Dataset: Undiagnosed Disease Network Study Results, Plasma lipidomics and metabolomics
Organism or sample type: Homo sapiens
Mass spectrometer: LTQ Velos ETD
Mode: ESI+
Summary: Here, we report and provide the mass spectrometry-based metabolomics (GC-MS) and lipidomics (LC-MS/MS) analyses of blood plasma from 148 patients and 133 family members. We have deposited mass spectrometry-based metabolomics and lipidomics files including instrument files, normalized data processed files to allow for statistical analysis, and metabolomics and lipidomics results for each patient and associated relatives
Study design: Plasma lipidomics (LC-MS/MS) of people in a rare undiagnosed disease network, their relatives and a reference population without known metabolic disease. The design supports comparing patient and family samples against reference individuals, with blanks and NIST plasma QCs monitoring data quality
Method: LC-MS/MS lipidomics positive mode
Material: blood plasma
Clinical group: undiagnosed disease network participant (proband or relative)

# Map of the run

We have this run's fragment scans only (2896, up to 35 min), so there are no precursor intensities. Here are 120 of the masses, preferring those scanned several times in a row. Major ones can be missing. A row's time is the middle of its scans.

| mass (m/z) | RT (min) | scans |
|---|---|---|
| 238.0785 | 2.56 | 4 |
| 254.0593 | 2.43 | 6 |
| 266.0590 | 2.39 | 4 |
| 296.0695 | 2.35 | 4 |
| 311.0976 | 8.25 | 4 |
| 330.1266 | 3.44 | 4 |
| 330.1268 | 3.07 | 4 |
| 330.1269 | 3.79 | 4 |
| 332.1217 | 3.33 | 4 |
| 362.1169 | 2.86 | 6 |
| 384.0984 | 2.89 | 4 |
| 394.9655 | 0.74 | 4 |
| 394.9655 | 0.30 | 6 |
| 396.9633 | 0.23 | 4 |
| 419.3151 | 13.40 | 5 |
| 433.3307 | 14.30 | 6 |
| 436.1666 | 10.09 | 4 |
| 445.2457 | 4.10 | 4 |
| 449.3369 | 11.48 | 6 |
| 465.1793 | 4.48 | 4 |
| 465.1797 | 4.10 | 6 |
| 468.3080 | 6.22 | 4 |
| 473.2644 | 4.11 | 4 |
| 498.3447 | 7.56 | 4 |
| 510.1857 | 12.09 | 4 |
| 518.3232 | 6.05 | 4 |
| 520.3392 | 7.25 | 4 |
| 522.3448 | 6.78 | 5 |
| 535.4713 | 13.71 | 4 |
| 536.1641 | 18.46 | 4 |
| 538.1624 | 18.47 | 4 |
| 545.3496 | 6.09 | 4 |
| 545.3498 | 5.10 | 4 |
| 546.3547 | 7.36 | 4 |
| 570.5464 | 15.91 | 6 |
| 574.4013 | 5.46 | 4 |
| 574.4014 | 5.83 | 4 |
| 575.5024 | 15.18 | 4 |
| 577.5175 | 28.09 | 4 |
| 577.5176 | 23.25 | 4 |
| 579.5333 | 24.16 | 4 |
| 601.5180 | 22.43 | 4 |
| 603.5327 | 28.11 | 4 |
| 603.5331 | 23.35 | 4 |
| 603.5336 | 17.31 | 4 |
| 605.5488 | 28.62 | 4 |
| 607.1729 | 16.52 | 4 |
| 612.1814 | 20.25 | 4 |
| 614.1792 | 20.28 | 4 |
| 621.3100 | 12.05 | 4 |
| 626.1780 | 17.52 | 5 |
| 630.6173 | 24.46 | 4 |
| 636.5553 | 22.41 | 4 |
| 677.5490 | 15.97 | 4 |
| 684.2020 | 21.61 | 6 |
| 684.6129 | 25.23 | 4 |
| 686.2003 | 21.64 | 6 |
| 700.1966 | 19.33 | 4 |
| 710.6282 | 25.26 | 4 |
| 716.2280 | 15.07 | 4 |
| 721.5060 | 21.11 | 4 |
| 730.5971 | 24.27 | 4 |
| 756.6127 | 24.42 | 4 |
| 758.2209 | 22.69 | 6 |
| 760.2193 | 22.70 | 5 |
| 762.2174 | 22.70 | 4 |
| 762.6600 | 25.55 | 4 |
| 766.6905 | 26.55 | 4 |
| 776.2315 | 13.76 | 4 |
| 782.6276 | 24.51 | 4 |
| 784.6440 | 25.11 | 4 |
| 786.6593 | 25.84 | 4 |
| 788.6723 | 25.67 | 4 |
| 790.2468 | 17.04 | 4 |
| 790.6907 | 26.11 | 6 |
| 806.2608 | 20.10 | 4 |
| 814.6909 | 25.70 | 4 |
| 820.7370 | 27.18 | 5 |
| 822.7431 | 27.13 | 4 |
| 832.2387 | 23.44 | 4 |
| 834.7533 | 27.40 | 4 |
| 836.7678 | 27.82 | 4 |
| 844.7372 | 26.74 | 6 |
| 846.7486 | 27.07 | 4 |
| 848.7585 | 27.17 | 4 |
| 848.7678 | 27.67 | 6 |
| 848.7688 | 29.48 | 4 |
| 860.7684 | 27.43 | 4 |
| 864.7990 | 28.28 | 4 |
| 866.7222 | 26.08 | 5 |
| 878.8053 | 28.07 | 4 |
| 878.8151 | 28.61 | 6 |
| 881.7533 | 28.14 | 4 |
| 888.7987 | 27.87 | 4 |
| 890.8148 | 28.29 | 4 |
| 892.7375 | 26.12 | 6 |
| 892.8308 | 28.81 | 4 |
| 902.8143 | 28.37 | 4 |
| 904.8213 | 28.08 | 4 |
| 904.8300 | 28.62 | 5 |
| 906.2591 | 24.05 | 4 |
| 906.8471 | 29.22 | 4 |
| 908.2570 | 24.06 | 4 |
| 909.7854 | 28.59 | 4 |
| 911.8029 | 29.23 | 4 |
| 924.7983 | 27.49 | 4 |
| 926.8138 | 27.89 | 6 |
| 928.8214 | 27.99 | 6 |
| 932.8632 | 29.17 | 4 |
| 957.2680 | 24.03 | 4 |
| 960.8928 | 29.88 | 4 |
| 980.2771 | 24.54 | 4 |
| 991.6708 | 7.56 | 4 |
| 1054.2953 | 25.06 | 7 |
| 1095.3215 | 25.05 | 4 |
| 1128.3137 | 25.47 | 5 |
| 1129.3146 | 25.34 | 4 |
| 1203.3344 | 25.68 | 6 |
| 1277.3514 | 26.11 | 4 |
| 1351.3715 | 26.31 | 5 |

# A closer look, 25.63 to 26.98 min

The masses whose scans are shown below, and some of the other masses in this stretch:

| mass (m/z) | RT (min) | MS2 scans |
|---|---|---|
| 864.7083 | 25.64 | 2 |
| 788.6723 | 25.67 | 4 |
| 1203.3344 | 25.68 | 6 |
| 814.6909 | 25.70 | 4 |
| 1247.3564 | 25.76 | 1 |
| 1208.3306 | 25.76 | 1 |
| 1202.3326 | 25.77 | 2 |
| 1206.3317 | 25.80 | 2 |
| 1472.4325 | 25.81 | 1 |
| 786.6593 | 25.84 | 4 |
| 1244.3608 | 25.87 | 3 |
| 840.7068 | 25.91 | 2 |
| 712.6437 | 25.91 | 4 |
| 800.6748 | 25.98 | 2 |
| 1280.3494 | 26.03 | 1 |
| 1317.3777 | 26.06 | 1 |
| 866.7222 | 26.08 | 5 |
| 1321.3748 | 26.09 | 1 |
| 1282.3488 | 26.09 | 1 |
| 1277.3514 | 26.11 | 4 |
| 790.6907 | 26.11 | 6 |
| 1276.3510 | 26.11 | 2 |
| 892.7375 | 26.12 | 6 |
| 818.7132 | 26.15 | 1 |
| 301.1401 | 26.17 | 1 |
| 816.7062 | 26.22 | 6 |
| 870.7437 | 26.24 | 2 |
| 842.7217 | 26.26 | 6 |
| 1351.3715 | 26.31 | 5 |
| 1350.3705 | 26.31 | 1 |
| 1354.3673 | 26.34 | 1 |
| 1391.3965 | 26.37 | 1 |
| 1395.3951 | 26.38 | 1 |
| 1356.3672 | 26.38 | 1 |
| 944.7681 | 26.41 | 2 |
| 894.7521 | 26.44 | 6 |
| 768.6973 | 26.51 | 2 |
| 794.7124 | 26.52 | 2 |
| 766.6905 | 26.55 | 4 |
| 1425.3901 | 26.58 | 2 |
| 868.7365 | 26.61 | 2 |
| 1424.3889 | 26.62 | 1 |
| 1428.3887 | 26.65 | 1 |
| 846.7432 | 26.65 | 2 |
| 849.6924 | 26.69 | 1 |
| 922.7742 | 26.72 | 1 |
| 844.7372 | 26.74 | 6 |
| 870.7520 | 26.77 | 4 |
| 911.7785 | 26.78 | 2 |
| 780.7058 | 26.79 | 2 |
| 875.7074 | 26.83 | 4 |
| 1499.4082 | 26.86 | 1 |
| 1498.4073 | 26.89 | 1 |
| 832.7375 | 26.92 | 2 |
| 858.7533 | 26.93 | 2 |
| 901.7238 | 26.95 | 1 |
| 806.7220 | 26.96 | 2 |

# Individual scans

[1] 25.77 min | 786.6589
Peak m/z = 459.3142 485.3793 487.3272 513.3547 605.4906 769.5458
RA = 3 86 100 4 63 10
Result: Composition C49H88NO6+; not identified further. A better scan would help confirm this.

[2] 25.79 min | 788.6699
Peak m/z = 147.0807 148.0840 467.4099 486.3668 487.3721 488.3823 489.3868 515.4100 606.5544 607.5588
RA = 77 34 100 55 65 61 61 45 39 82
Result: Unassigned.

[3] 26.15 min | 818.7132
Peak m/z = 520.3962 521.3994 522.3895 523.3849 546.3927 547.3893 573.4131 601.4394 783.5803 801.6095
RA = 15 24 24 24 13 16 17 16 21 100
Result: Tentative composition C51H94NO6+. What was isolated is the M+2 isotope of that ion.

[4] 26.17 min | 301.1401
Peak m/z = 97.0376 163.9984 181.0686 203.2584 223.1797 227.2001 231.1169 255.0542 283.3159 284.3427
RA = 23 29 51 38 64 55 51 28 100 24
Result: Tentative composition C16H22NaO4+. A better scan would help confirm this.

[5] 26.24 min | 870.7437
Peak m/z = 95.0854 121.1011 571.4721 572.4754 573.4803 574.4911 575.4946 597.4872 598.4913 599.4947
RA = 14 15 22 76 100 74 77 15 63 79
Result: Tentative composition C55H98NO6+. What was isolated is the M+2 isotope of that ion.

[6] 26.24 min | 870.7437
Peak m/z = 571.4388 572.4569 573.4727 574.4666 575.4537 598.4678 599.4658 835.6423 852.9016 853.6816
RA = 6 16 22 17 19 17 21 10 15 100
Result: Tentative composition C55H98NO6+. What was isolated is the M+2 isotope of that ion.

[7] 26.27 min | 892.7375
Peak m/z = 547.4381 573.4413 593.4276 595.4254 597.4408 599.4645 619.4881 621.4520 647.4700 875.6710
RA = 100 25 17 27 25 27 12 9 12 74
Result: Tentative composition C57H98NO6+. Estimated probability 0.89. Class: Glycerolipids.
Fragment ions: 547.4381: C37H57NO2+•; 595.4254: C37H57NO5+•; 597.4408: C37H59NO5+•; 599.4645: C38H63O5+; 621.4520: C40H61O5+

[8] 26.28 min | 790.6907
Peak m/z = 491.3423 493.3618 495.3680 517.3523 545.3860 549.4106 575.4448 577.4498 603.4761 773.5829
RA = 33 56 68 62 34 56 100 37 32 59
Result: Tentative composition C49H92NO6+. A better scan would help confirm this. Some main peaks are unassigned, so the spectrum may be mixed.

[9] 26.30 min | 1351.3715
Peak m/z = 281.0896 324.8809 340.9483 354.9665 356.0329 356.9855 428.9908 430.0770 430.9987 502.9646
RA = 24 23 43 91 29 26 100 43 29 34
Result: Likely siloxane background ion. A better scan would help confirm this. Estimated probability 0.93.

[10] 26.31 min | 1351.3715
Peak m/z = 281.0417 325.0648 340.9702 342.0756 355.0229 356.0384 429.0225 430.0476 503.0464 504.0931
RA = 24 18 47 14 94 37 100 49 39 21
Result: Likely siloxane background ion. A better scan would help confirm this. Estimated probability 0.93.

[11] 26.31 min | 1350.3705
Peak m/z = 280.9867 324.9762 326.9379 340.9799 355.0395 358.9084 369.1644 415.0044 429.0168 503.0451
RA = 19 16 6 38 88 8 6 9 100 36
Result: Likely siloxane background ion. A better scan would help confirm this. Estimated probability 0.93.

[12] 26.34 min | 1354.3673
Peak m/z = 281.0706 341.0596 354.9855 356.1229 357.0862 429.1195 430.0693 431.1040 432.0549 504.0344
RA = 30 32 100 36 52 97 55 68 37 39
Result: Likely siloxane background ion. A better scan would help confirm this. Estimated probability 0.93.

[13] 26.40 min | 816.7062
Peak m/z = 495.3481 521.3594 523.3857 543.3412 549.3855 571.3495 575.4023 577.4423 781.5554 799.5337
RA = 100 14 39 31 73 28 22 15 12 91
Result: Tentative composition C51H94NO6+. A better scan would help confirm this. Some main peaks are unassigned, so the spectrum may be mixed.

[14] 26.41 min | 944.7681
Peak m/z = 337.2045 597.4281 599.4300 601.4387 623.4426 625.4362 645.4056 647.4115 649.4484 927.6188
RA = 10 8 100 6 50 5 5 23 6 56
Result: Tentative composition C61H102NO6+.

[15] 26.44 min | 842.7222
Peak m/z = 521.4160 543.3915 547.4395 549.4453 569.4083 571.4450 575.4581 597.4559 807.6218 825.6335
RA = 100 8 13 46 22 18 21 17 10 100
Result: Tentative composition C53H96NO6+. Some main peaks are unassigned, so the spectrum may be mixed.

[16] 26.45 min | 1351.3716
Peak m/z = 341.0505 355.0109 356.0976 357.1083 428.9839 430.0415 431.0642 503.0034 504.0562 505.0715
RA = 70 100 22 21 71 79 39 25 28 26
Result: Likely siloxane background ion. A better scan would help confirm this. Estimated probability 0.93.

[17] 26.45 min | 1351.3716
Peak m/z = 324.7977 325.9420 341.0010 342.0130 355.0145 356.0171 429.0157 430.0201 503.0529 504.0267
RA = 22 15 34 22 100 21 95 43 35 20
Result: Likely siloxane background ion. A better scan would help confirm this. Estimated probability 0.93.

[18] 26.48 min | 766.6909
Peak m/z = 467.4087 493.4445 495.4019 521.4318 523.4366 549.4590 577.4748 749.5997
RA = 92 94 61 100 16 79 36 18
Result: Tentative composition C47H92NO6+. A better scan would help confirm this.

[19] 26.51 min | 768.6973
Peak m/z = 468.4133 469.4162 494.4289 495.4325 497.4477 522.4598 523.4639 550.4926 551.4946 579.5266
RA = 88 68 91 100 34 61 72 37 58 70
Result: Tentative composition C47H92NO6+. What was isolated is the M+2 isotope of that ion.

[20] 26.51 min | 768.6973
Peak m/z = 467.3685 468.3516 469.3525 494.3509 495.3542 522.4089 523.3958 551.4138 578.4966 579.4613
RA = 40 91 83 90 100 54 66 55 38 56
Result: Tentative composition C47H92NO6+. What was isolated is the M+2 isotope of that ion.

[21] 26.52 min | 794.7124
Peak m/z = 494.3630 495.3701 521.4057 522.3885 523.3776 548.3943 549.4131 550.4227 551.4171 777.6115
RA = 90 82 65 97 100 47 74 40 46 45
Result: Tentative composition C49H94NO6+. What was isolated is the M+2 isotope of that ion.

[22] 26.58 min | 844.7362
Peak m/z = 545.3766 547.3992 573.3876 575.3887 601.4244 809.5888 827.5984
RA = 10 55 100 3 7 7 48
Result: Tentative composition C53H98NO6+. Some main peaks are unassigned, so the spectrum may be mixed.

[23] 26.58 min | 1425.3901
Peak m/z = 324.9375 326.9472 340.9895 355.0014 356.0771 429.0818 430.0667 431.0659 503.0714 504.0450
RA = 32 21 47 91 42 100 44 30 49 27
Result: Likely siloxane background ion. A better scan would help confirm this. Estimated probability 0.93.

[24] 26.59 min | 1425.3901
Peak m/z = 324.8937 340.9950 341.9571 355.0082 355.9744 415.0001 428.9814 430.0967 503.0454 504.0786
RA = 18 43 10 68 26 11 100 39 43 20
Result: Likely siloxane background ion. A better scan would help confirm this. Estimated probability 0.93.

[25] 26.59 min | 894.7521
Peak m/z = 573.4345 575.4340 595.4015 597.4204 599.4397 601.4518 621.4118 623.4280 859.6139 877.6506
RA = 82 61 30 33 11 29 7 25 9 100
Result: Tentative composition C57H100NO6+.

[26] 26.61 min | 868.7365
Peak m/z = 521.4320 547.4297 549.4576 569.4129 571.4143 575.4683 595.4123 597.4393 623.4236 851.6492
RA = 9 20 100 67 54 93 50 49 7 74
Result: Tentative composition C55H98NO6+.

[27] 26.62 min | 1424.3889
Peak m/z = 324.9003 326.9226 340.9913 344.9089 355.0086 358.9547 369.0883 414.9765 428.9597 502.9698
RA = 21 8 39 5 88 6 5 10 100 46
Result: Likely siloxane background ion. A better scan would help confirm this. Estimated probability 0.93.

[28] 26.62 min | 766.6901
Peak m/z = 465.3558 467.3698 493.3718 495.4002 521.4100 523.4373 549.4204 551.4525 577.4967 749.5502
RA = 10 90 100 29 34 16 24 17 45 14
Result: Tentative composition C47H92NO6+. Some main peaks are unassigned, so the spectrum may be mixed.

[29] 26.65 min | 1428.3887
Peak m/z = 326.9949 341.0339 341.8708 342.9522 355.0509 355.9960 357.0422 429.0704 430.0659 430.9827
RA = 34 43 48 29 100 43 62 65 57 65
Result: Likely siloxane background ion. A better scan would help confirm this. Estimated probability 0.93.

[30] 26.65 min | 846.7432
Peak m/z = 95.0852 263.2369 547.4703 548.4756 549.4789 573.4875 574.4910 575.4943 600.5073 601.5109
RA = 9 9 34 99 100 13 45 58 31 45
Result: Composition C53H98NO6+; not identified further. What was isolated is the M+2 isotope of that ion.

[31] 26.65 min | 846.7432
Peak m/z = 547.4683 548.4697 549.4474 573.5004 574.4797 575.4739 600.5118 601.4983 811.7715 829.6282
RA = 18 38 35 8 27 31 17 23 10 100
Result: Tentative composition C53H98NO6+. What was isolated is the M+2 isotope of that ion.

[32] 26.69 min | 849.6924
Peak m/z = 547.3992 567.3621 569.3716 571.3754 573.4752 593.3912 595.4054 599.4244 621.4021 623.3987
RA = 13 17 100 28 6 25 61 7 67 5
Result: Tentative composition C55H93O6+. A better scan would help confirm this. Some main peaks are unassigned, so the spectrum may be mixed.

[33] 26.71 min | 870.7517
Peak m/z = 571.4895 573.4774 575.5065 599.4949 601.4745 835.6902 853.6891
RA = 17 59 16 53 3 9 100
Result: Tentative composition C55H100NO6+.

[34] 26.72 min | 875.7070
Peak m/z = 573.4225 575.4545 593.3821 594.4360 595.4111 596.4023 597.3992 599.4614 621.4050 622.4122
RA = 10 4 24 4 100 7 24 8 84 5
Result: Composition C55H96NaO6+; not identified further. A better scan would help confirm this. Some main peaks are unassigned, so the spectrum may be mixed.

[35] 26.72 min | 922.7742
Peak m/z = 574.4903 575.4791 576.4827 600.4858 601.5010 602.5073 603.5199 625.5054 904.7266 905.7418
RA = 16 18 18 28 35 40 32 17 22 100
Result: Tentative composition C59H102NO6+. What was isolated is the M+2 isotope of that ion.

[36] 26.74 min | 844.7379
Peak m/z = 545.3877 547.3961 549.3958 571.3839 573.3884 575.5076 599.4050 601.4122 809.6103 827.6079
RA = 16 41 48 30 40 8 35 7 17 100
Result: Composition C53H98NO6+; not identified further. A better scan would help confirm this. Some main peaks are unassigned, so the spectrum may be mixed.

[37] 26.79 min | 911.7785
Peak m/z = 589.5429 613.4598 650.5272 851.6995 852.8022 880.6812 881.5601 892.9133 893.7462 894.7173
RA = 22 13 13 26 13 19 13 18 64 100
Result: Composition C57H103N2O6+; not identified further. This ion alone may not settle the call.

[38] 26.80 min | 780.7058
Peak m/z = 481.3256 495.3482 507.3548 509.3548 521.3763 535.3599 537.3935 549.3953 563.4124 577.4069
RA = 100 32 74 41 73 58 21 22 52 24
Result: Composition C48H94NO6+; not identified further. A better scan would help confirm this. Some main peaks are unassigned, so the spectrum may be mixed.

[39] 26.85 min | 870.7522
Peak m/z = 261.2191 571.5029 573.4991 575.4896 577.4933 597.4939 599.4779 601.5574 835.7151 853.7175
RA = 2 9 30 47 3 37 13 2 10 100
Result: Composition C55H100NO6+; not identified further.

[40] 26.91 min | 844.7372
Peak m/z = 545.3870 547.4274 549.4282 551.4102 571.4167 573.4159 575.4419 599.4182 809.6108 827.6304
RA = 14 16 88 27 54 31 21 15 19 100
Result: Tentative composition C53H98NO6+. A better scan would help confirm this. Some main peaks are unassigned, so the spectrum may be mixed.

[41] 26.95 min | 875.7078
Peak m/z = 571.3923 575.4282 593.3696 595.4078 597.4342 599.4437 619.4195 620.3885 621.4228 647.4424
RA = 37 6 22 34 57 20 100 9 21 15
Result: Composition C55H96NaO6+; not identified further. A better scan would help confirm this. Some main peaks are unassigned, so the spectrum may be mixed.

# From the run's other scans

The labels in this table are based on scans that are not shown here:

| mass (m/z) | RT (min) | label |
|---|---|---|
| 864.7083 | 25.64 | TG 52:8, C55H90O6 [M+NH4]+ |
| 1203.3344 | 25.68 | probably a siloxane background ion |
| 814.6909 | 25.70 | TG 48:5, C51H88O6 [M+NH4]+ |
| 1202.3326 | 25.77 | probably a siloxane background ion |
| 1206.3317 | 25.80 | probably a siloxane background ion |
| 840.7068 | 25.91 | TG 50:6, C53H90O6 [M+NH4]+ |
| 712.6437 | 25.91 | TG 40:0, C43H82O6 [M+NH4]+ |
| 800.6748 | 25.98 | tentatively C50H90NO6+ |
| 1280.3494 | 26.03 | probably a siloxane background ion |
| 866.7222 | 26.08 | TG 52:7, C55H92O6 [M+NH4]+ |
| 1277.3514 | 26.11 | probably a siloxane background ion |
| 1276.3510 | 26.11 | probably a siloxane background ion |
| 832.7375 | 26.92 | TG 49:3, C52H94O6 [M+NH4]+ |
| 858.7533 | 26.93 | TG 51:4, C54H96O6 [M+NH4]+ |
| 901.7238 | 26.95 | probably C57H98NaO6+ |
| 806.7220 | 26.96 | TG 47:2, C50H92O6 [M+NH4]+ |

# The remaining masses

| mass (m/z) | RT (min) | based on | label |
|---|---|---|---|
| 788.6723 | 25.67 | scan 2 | not assigned |
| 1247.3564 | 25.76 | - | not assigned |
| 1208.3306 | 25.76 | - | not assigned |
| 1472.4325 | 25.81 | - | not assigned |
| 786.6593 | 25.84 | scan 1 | probably C49H88NO6+ |
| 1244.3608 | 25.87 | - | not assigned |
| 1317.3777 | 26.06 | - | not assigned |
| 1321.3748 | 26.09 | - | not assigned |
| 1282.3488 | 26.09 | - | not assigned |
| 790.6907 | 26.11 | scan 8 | tentatively C49H92NO6+ (the spectrum may be mixed) |
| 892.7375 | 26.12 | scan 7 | tentatively C57H98NO6+ |
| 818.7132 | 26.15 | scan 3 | perhaps an isotope peak of C51H94NO6+ |
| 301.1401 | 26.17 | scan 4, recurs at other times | tentatively C16H22NaO4+ (perhaps background, or a peak's tail) |
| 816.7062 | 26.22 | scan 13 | tentatively C51H94NO6+ (the spectrum may be mixed) |
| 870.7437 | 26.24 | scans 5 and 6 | perhaps an isotope peak of C55H98NO6+ |
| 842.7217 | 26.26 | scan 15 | tentatively C53H96NO6+ (the spectrum may be mixed) |
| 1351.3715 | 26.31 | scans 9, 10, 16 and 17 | probably a siloxane background ion |
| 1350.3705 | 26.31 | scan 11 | probably a siloxane background ion |
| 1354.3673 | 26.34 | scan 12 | probably a siloxane background ion |
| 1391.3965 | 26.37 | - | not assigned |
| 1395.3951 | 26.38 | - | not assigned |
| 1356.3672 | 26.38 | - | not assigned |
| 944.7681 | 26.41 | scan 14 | tentatively C61H102NO6+ |
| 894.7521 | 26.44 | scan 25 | tentatively C57H100NO6+ |
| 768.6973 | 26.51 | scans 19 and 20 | perhaps an isotope peak of C47H92NO6+ |
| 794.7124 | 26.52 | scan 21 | perhaps an isotope peak of C49H94NO6+ |
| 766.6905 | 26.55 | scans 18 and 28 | tentatively C47H92NO6+ |
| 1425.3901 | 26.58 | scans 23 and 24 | probably a siloxane background ion |
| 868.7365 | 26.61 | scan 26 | tentatively C55H98NO6+ |
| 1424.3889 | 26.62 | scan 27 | probably a siloxane background ion |
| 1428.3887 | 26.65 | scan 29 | probably a siloxane background ion |
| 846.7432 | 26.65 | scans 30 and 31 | perhaps an isotope peak of C53H98NO6+ |
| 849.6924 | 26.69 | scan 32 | tentatively C55H93O6+ (the spectrum may be mixed) |
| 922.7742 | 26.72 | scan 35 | perhaps an isotope peak of C59H102NO6+ |
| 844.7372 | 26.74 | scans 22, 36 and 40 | tentatively C53H98NO6+ (the spectrum may be mixed) |
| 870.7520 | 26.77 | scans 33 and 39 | tentatively C55H100NO6+ |
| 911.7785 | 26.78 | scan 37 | probably C57H103N2O6+ |
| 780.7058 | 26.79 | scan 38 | probably C48H94NO6+ (the spectrum may be mixed) |
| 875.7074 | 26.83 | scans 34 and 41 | probably C55H96NaO6+ (the spectrum may be mixed) |
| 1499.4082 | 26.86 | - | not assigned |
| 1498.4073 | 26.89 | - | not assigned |